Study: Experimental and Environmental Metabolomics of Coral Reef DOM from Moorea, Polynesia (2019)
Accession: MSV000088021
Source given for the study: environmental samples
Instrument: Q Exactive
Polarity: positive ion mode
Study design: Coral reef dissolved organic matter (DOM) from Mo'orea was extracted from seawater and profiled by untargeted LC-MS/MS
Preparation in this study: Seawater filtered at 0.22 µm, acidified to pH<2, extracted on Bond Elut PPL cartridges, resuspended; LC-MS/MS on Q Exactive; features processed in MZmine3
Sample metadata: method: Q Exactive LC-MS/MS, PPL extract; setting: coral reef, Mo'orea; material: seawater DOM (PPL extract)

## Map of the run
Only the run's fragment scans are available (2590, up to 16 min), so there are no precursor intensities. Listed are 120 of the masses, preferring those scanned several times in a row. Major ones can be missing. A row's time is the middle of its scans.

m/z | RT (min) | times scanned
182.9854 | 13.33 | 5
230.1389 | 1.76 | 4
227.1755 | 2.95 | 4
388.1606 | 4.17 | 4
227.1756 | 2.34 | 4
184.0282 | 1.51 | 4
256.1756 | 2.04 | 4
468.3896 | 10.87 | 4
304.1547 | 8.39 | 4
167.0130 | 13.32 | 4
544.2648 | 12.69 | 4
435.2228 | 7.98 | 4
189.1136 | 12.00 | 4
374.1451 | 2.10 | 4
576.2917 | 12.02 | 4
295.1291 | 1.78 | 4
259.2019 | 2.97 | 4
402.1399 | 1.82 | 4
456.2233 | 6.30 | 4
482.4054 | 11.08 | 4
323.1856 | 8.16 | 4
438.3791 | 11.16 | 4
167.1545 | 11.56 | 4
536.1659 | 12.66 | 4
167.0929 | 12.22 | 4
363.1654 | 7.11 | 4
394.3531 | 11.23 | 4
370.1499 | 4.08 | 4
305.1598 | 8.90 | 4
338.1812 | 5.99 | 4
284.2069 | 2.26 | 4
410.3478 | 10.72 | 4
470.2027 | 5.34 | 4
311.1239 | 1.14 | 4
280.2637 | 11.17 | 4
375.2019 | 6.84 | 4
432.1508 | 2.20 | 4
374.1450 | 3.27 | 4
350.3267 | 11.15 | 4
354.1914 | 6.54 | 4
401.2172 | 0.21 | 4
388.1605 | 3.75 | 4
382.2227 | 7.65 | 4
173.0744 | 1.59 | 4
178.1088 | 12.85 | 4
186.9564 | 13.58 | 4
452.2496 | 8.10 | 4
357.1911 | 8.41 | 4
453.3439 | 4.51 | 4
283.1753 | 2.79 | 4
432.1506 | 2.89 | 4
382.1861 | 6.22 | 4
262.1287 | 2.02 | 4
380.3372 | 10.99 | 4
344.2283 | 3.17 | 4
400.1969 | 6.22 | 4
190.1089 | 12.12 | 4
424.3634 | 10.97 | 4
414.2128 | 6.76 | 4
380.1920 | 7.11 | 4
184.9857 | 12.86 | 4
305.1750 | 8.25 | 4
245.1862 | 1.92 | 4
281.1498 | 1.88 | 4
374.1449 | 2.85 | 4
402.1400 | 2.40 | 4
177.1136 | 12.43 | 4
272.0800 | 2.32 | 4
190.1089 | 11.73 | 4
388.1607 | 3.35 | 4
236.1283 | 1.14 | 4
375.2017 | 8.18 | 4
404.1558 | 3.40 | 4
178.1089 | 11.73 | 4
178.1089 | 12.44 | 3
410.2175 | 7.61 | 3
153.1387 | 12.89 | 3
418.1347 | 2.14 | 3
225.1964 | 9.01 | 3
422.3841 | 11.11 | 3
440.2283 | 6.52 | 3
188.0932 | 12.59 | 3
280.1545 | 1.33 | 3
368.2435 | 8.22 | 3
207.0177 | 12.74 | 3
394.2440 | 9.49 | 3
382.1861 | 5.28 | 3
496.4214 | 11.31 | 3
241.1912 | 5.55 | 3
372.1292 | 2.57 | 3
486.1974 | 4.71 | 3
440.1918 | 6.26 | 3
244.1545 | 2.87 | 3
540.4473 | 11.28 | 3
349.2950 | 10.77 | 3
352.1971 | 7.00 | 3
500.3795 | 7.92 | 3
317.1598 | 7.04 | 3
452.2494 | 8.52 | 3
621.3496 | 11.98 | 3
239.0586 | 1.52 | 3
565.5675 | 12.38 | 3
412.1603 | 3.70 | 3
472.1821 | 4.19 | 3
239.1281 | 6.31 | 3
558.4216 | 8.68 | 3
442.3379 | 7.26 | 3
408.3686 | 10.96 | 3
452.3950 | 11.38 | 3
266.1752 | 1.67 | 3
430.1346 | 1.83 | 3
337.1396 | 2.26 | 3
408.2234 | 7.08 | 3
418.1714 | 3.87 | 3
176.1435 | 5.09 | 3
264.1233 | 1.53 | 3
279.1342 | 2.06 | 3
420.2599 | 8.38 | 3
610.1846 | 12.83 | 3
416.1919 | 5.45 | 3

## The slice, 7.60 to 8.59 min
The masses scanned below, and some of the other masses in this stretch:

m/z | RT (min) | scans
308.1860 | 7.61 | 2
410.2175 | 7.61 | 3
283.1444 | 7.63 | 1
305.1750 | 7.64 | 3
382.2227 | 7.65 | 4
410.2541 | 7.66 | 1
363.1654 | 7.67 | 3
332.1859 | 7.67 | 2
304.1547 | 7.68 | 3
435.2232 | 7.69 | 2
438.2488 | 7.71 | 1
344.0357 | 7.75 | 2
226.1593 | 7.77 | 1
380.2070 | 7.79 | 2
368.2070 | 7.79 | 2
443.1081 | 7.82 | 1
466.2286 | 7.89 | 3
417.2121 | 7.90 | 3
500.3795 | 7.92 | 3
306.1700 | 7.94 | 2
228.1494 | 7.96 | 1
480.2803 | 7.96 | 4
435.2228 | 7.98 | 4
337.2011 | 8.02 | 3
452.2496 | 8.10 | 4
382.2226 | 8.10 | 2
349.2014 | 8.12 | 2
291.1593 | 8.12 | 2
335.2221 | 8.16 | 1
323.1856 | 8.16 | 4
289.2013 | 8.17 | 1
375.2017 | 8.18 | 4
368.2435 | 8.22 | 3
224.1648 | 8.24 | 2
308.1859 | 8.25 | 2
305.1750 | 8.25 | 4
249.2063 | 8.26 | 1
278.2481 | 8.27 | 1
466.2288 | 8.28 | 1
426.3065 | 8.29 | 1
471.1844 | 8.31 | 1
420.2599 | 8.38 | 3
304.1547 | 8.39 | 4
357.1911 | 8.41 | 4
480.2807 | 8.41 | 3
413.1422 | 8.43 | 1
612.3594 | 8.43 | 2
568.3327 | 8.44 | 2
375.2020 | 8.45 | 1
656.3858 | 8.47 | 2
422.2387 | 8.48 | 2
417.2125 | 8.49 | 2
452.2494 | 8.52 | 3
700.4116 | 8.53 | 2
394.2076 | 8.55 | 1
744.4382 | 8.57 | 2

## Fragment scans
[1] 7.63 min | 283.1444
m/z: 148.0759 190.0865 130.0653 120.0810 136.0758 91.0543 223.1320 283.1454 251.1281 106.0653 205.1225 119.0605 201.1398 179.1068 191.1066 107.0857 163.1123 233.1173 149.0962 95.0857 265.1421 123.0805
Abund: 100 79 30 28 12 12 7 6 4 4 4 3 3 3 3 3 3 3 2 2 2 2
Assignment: Likely formula C17H18N2O2 ([M+H]+, ion C17H19N2O2+).
Fragment ions:
- 91.0543 C7H7+
- 120.0810 C8H10N+
- 130.0653 C9H8N+
- 136.0758 C8H10NO+
- 148.0759 C9H10NO+
- 190.0865 C11H12NO2+ (C6H7N lost)
- 283.1454 precursor
Chance of each structure for C17H18N2O2 [M+H]+:
- N-phenyl-3-[(2-phenylacetyl)amino]propanamide, O=C(Cc1ccccc1)NCCC(=O)Nc1ccccc1 0.06
- Nc1ccccc1C(=O)CCNC(=O)Cc1ccccc1 (in silico) 0.04
- other 0.90

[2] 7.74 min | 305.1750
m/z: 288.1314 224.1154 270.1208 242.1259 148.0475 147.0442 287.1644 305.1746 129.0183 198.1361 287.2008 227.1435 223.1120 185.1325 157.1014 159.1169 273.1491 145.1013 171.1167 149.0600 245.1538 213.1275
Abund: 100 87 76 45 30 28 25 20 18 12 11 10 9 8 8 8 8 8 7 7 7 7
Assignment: Composition C18H25O4+; not identified further. A better scan would help confirm this. Some main peaks are unassigned, so the spectrum may be mixed.

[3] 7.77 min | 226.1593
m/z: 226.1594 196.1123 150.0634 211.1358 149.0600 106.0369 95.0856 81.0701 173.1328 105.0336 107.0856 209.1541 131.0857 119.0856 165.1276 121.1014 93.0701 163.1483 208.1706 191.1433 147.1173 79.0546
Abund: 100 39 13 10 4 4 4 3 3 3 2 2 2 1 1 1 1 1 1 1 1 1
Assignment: Composition C16H20N+; not identified further.
Fragment ions:
- 81.0701 C6H9+
- 95.0856 C7H11+
- 107.0856 C8H11+
- 131.0857 C10H11+ (C6H9N lost)
- 173.1328 C13H17+ (C3H3N lost)
- 196.1123 C14H14N+ (C2H6 lost)
- 211.1358 C15H17N+•
- 226.1594 precursor

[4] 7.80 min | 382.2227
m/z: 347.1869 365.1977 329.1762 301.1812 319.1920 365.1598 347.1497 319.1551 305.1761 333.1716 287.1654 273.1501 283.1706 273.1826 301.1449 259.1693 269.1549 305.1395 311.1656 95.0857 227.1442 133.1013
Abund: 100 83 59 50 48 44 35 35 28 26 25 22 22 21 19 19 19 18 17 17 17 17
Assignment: Likely formula C20H28O6 ([M+NH4]+, ion C20H32NO6+).

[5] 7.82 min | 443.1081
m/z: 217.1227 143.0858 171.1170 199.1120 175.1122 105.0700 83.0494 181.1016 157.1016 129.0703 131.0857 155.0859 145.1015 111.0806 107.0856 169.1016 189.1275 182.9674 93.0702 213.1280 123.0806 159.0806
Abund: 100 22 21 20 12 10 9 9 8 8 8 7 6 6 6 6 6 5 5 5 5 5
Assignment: Small ions: 171.1170 C13H15+, 169.1016 C13H13+, 157.1016 C12H13+, 155.0859 C12H11+, 145.1015 C11H13+, 143.0858 C11H11+, 131.0857 C10H11+, 129.0703 C10H9+, 111.0806 C7H11O+, 107.0856 C8H11+, 105.0700 C8H9+, 93.0702 C7H9+, 83.0494 C5H7O+. Formula candidates: C21H24BrN4O2+ 0.14; C21H19N2O9+ 0.11; C18H25ClNaO9+ 0.10.

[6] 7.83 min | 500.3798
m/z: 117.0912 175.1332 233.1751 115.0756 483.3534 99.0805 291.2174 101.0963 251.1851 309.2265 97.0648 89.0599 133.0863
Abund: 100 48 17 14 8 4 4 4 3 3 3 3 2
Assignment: [M+NH4]+ of C24H50O9, probably PPG (8), CC(O)COC(C)COC(C)COC(C)COC(C)COC(C)COC(C)COC(C)CO. Class: Organooxygen compounds.
Fragment ions:
- 99.0805 C6H11O+
- 115.0756 C6H11O2+
- 117.0912 C6H13O2+
- 175.1332 C9H19O3+
- 233.1751 C12H25O4+
- 483.3534 C24H51O9+ (NH3 lost)
Chance of each structure for C24H50O9 [M+NH4]+:
- PPG (8), CC(O)COC(C)COC(C)COC(C)COC(C)COC(C)COC(C)COC(C)CO 0.77
- OCCCOCCCOCCCOCCCOCCCOCCCOCCCOCCCO 0.05
- CC(O)COC(C)COC(C)COC(C)COCC(C)OCC(C)OCC(C)OCC(C)O 0.04
- other 0.14

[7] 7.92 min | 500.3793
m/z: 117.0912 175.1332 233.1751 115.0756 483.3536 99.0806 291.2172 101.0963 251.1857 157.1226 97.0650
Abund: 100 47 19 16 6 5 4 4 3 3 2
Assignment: [M+NH4]+ of C24H50O9, probably PPG (8), CC(O)COC(C)COC(C)COC(C)COC(C)COC(C)COC(C)COC(C)CO. Class: Organooxygen compounds.
Fragment ions:
- 99.0806 C6H11O+
- 101.0963 C6H13O+
- 115.0756 C6H11O2+
- 117.0912 C6H13O2+
- 175.1332 C9H19O3+
- 233.1751 C12H25O4+
- 483.3536 C24H51O9+ (NH3 lost)
Chance of each structure for C24H50O9 [M+NH4]+:
- PPG (8), CC(O)COC(C)COC(C)COC(C)COC(C)COC(C)COC(C)COC(C)CO 0.77
- OCCCOCCCOCCCOCCCOCCCOCCCOCCCOCCCO 0.05
- CC(O)COC(C)COC(C)COC(C)COCC(C)OCC(C)OCC(C)OCC(C)O 0.04
- other 0.14

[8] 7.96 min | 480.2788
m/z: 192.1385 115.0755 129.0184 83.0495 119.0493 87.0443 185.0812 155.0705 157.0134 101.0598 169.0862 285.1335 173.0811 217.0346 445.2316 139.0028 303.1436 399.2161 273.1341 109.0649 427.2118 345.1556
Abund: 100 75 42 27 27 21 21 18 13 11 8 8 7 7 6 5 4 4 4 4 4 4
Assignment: Best ion formula, uncertain: C22H42NO10+. A better scan would help confirm this.
Fragment ions:
- 83.0495 C5H7O+
- 87.0443 C4H7O2+
- 101.0598 C5H9O2+
- 115.0755 C6H11O2+
- 119.0493 C8H7O+
- 129.0184 C5H5O4+
- 155.0705 C8H11O3+
- 157.0134 C6H5O5+
- 169.0862 C9H13O3+
- 173.0811 C8H13O4+
- 185.0812 C9H13O4+
- 192.1385 C12H18NO+
- 217.0346 C8H9O7+
- 303.1436 C14H23O7+

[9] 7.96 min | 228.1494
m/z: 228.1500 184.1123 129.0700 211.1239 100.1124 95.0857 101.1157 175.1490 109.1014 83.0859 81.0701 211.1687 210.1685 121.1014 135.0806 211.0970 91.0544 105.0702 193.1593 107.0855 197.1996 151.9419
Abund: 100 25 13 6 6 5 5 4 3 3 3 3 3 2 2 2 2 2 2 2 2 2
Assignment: Composition C14H18N3+; not identified further.
Fragment ions:
- 81.0701 C6H9+
- 83.0859 C6H11+
- 91.0544 C7H7+
- 95.0857 C7H11+
- 100.1124 C6H14N+
- 105.0702 C8H9+
- 107.0855 C8H11+
- 109.1014 C8H13+
- 121.1014 C9H13+
- 129.0700 C10H9+ (C4H9N3 lost)
- 184.1123 C13H14N+ (CH4N2 lost)
- 211.1239 C14H15N2+ (NH3 lost)
- 228.1500 precursor

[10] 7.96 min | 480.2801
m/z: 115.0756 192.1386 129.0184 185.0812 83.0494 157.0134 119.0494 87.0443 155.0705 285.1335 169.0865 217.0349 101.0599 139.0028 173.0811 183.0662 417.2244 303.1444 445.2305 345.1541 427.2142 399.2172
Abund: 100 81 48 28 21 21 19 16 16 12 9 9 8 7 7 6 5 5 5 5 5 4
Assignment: Best ion formula, uncertain: C22H42NO10+. A better scan would help confirm this.
Fragment ions:
- 83.0494 C5H7O+
- 87.0443 C4H7O2+
- 101.0599 C5H9O2+
- 115.0756 C6H11O2+
- 119.0494 C8H7O+
- 129.0184 C5H5O4+
- 155.0705 C8H11O3+
- 157.0134 C6H5O5+
- 169.0865 C9H13O3+
- 173.0811 C8H13O4+
- 183.0662 C9H11O4+
- 185.0812 C9H13O4+
- 192.1386 C12H18NO+
- 217.0349 C8H9O7+
- 303.1444 C14H23O7+

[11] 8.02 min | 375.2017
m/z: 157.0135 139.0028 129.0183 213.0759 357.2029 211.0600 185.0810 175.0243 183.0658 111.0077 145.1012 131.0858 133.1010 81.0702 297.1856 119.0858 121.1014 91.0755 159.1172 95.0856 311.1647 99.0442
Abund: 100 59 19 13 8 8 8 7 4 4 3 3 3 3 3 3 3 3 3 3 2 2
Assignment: Likely formula C18H30O8 ([M+H]+, ion C18H31O8+). Class: Carboxylic acids and derivatives.
Fragment ions:
- 111.0077 C5H3O3+
- 129.0183 C5H5O4+
- 157.0135 C6H5O5+
- 175.0243 C6H7O6+
- 183.0658 C9H11O4+
- 185.0810 C9H13O4+
- 213.0759 C10H13O5+

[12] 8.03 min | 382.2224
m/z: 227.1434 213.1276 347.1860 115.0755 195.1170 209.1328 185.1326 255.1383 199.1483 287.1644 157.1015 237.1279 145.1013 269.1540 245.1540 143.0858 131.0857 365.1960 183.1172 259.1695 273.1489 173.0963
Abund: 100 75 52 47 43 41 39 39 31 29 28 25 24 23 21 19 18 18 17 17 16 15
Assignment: Likely formula C20H28O6 ([M+NH4]+, ion C20H32NO6+).
Fragment ions:
- 115.0755 C6H11O2+
- 131.0857 C10H11+
- 143.0858 C11H11+
- 145.1013 C11H13+
- 157.1015 C12H13+
- 173.0963 C12H13O+
- 183.1172 C14H15+
- 185.1326 C14H17+
- 195.1170 C15H15+
- 199.1483 C15H19+
- 209.1328 C16H17+
- 237.1279 C17H17O+
- 245.1540 C16H21O2+
- 255.1383 C17H19O2+
- 259.1695 C17H23O2+
- 269.1540 C18H21O2+
- 273.1489 C17H21O3+
- 287.1644 C18H23O3+
- 347.1860 C20H27O5+ (H2O + NH3 lost)
- 365.1960 C20H29O6+ (NH3 lost)

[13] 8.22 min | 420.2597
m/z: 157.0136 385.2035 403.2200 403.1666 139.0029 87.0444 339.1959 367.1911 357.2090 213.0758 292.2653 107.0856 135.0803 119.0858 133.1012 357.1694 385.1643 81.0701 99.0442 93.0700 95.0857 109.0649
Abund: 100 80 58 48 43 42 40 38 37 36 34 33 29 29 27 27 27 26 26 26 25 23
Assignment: Best ion formula, uncertain: C20H38NO8+. This ion alone may not settle the call.
Fragment ions:
- 81.0701 C6H9+
- 87.0444 C4H7O2+
- 93.0700 C7H9+
- 95.0857 C7H11+
- 99.0442 C5H7O2+
- 107.0856 C8H11+
- 109.0649 C7H9O+
- 119.0858 C9H11+
- 133.1012 C10H13+
- 135.0803 C9H11O+
- 157.0136 C6H5O5+
- 213.0758 C10H13O5+

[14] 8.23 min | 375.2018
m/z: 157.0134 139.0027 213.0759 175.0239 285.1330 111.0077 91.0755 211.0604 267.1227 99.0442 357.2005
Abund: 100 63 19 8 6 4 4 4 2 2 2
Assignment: Likely formula C18H30O8 ([M+H]+, ion C18H31O8+). Class: Carboxylic acids and derivatives.
Fragment ions:
- 111.0077 C5H3O3+
- 157.0134 C6H5O5+
- 175.0239 C6H7O6+
- 213.0759 C10H13O5+
- 285.1330 C14H21O6+ (C4H10O2 lost)

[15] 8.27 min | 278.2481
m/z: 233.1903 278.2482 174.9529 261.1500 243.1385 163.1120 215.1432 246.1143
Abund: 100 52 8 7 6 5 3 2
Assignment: Composition C18H32NO+; not identified further. A better scan would help confirm this.
Fragment ions:
- 163.1120 C11H15O+
- 233.1903 C16H25O+ (C2H7N lost)
- 278.2482 precursor

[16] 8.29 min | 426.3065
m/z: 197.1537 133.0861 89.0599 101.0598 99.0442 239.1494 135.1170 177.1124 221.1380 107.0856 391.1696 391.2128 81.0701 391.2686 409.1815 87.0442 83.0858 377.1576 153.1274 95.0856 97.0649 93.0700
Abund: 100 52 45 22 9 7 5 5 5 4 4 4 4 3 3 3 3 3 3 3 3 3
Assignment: Likely formula C20H40O8 ([M+NH4]+, ion C20H44NO8+).
Fragment ions:
- 89.0599 C4H9O2+
- 99.0442 C5H7O2+
- 101.0598 C5H9O2+
- 107.0856 C8H11+
- 133.0861 C6H13O3+
- 135.1170 C10H15+
- 177.1124 C8H17O4+
- 197.1537 C12H21O2+
- 221.1380 C10H21O5+
- 239.1494 C10H23O6+

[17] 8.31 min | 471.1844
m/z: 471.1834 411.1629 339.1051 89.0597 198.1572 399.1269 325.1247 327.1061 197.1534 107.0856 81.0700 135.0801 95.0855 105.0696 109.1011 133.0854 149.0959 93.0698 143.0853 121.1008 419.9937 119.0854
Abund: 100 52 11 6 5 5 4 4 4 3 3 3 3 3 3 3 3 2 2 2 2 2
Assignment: Likely formula C20H32O11 ([M+Na]+, ion C20H32NaO11+).
Fragment ions:
- 81.0700 C6H9+
- 89.0597 C4H9O2+
- 93.0698 C7H9+
- 95.0855 C7H11+
- 105.0696 C8H9+
- 107.0856 C8H11+
- 109.1011 C8H13+
- 119.0854 C9H11+
- 121.1008 C9H13+
- 133.0854 C6H13O3+
- 135.0801 C9H11O+
- 143.0853 C11H11+
- 149.0959 C10H13O+
- 197.1534 C12H21O2+
- 327.1061 C13H20NaO8+
- 339.1051 C14H20NaO8+
- 399.1269 C16H24NaO10+ (C4H8O lost)
- 411.1629 C18H28NaO9+ (C2H4O2 lost)
- 471.1834 precursor

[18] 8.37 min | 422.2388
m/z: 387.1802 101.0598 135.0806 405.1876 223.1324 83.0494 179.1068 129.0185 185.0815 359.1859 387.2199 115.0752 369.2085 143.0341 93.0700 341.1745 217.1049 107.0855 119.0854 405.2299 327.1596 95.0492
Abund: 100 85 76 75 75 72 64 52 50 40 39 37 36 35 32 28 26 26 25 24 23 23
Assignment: Best ion formula, uncertain: C19H36NO9+.
Fragment ions:
- 83.0494 C5H7O+
- 93.0700 C7H9+
- 95.0492 C6H7O+
- 101.0598 C5H9O2+
- 107.0855 C8H11+
- 115.0752 C6H11O2+
- 119.0854 C9H11+
- 129.0185 C5H5O4+
- 135.0806 C9H11O+
- 143.0341 C6H7O4+
- 179.1068 C11H15O2+
- 185.0815 C9H13O4+
- 223.1324 C13H19O3+

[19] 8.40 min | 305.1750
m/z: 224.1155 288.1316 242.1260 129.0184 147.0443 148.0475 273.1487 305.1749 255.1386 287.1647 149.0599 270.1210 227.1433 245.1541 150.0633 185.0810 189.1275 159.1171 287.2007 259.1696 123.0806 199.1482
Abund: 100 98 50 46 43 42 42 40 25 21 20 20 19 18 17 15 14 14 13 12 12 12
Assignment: Composition C18H25O4+; not identified further.
Fragment ions:
- 123.0806 C8H11O+
- 129.0184 C5H5O4+
- 147.0443 C9H7O2+
- 149.0599 C9H9O2+
- 159.1171 C12H15+
- 185.0810 C9H13O4+
- 189.1275 C13H17O+
- 199.1482 C15H19+
- 227.1433 C16H19O+ (C2H6O3 lost)
- 245.1541 C16H21O2+ (C2H4O2 lost)
- 255.1386 C17H19O2+
- 259.1696 C17H23O2+ (CH2O2 lost)
- 273.1487 C17H21O3+ (CH4O lost)
- 287.1647 C18H23O3+ (H2O lost)
- 305.1749 precursor

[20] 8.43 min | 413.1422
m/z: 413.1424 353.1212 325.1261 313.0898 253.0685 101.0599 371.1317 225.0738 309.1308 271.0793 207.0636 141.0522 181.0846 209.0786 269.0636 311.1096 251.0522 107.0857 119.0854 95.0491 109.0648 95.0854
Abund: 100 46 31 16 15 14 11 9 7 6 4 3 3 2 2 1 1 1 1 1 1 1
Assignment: Likely formula C17H26O10 ([M+Na]+, ion C17H26NaO10+).
Fragment ions:
- 101.0599 C5H9O2+
- 141.0522 C5H10NaO3+
- 181.0846 C8H14NaO3+
- 207.0636 C9H12NaO4+
- 209.0786 C9H14NaO4+
- 225.0738 C9H14NaO5+
- 253.0685 C10H14NaO6+
- 269.0636 C10H14NaO7+
- 271.0793 C10H16NaO7+
- 309.1308 C14H22NaO6+
- 313.0898 C12H18NaO8+
- 325.1261 C14H22NaO7+ (C3H4O3 lost)
- 353.1212 C15H22NaO8+ (C2H4O2 lost)
- 371.1317 C15H24NaO9+ (C2H2O lost)
- 413.1424 precursor

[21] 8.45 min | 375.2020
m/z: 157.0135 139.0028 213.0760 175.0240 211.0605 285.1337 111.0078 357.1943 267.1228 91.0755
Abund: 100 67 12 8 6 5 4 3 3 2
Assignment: Likely formula C18H30O8 ([M+H]+, ion C18H31O8+). Class: Carboxylic acids and derivatives.
Fragment ions:
- 111.0078 C5H3O3+
- 157.0135 C6H5O5+
- 175.0240 C6H7O6+
- 213.0760 C10H13O5+
- 285.1337 C14H21O6+ (C4H10O2 lost)

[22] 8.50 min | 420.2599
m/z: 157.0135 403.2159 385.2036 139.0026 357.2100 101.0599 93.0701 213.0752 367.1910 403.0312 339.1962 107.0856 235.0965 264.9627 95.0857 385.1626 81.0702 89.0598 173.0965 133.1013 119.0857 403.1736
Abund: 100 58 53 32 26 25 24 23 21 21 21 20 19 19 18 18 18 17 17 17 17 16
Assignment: Best ion formula, uncertain: C20H38NO8+. This ion alone may not settle the call.
Fragment ions:
- 81.0702 C6H9+
- 89.0598 C4H9O2+
- 93.0701 C7H9+
- 95.0857 C7H11+
- 101.0599 C5H9O2+
- 107.0856 C8H11+
- 119.0857 C9H11+
- 133.1013 C10H13+
- 157.0135 C6H5O5+
- 173.0965 C12H13O+
- 213.0752 C10H13O5+

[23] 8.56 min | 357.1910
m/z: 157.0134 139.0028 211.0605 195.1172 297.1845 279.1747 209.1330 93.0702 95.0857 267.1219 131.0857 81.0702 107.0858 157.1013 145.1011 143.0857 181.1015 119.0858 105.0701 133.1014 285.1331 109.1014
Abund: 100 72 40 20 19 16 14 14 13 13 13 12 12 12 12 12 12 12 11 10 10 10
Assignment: Appears at about the same time as scan 21, and together they fit one molecule, C18H30O8, as [M+H]+ there and [M+H-H2O]+ here. So this ion is probably C18H29O7+.
Fragment ions:
- 81.0702 C6H9+
- 93.0702 C7H9+
- 95.0857 C7H11+
- 105.0701 C8H9+
- 107.0858 C8H11+
- 109.1014 C8H13+
- 119.0858 C9H11+
- 131.0857 C10H11+
- 133.1014 C10H13+
- 143.0857 C11H11+
- 145.1011 C11H13+
- 157.0134 C6H5O5+
- 157.1013 C12H13+
- 181.1015 C14H13+
- 195.1172 C15H15+
- 209.1330 C16H17+
- 211.0605 C10H11O5+
- 285.1331 C14H21O6+ (C4H8O lost)

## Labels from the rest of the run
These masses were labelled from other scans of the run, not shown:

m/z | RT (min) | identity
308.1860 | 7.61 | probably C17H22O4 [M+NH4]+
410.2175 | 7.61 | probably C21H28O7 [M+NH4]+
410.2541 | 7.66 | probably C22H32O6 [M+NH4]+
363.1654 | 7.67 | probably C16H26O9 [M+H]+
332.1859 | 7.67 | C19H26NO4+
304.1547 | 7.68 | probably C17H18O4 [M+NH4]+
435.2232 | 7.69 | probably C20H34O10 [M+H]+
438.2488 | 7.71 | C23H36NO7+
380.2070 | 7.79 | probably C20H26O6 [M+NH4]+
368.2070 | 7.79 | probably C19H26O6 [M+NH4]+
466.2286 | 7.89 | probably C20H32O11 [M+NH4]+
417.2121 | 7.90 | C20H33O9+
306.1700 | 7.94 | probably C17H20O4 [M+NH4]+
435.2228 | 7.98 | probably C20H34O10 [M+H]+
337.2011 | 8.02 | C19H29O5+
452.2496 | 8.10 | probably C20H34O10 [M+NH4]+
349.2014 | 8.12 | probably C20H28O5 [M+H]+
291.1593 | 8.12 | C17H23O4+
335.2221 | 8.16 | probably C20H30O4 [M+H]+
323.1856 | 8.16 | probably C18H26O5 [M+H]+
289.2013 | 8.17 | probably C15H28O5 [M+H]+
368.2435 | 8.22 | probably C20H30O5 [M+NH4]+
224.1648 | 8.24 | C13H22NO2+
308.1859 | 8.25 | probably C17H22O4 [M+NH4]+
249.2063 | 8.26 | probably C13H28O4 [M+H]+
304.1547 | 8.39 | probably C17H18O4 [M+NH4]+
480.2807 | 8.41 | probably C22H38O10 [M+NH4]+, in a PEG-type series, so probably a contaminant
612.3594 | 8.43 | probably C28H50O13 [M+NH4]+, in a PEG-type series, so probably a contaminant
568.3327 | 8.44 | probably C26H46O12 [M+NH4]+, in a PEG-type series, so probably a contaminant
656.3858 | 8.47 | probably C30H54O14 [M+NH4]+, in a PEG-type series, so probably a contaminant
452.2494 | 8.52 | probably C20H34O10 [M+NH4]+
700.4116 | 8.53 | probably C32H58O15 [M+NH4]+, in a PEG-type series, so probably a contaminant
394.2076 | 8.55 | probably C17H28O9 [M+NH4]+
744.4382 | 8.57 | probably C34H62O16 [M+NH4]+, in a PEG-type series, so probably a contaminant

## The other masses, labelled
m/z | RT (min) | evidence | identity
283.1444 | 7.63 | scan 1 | probably C17H18N2O2 [M+H]+
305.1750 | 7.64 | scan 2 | probably C18H25O4+ (the spectrum may be mixed)
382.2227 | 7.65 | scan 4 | probably C20H28O6 [M+NH4]+
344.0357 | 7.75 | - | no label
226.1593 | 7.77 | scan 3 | C16H20N+
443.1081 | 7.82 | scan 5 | no label
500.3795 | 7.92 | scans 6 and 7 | likely PPG (8), C24H50O9 [M+NH4]+, usually a lab contaminant
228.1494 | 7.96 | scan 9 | C14H18N3+
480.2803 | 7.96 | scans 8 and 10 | tentatively C22H42NO10+
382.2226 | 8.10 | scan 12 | probably C20H28O6 [M+NH4]+
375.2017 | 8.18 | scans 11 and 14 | probably C18H30O8 [M+H]+
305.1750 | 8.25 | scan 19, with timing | probably [M+H-H2O]+ of the molecule that gives 323.1856 (C18H26O5)
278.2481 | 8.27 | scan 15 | probably C18H32NO+
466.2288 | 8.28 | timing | probably [M+NH4]+ of the molecule that gives 471.1844 (C20H32O11)
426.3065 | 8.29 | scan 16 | probably C20H40O8 [M+NH4]+
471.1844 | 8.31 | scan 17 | probably C20H32O11 [M+Na]+
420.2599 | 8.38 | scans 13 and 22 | tentatively C20H38NO8+
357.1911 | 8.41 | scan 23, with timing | probably [M+H-H2O]+ of the molecule that gives 375.2020 (C18H30O8)
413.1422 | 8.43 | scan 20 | probably C17H26O10 [M+Na]+
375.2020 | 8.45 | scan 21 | probably C18H30O8 [M+H]+
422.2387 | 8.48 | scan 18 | tentatively C19H36NO9+
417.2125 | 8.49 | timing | probably [M+H-H2O]+ of the molecule that gives 452.2494 (C20H34O10)

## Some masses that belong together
- At 8.16 min, 2 masses probably come from one molecule, C18H26O5: 323.1856 [M+H]+ and 305.1750 [M+H-H2O]+.
- At 8.31 min, 2 masses probably come from one molecule, C20H32O11: 471.1844 [M+Na]+ and 466.2288 [M+NH4]+.
- At 8.45 min, 2 masses probably come from one molecule, C18H30O8: 375.2020 [M+H]+ and 357.1911 [M+H-H2O]+.
- At 8.52 min, 2 masses probably come from one molecule, C20H34O10: 452.2494 [M+NH4]+ and 417.2125 [M+H-H2O]+.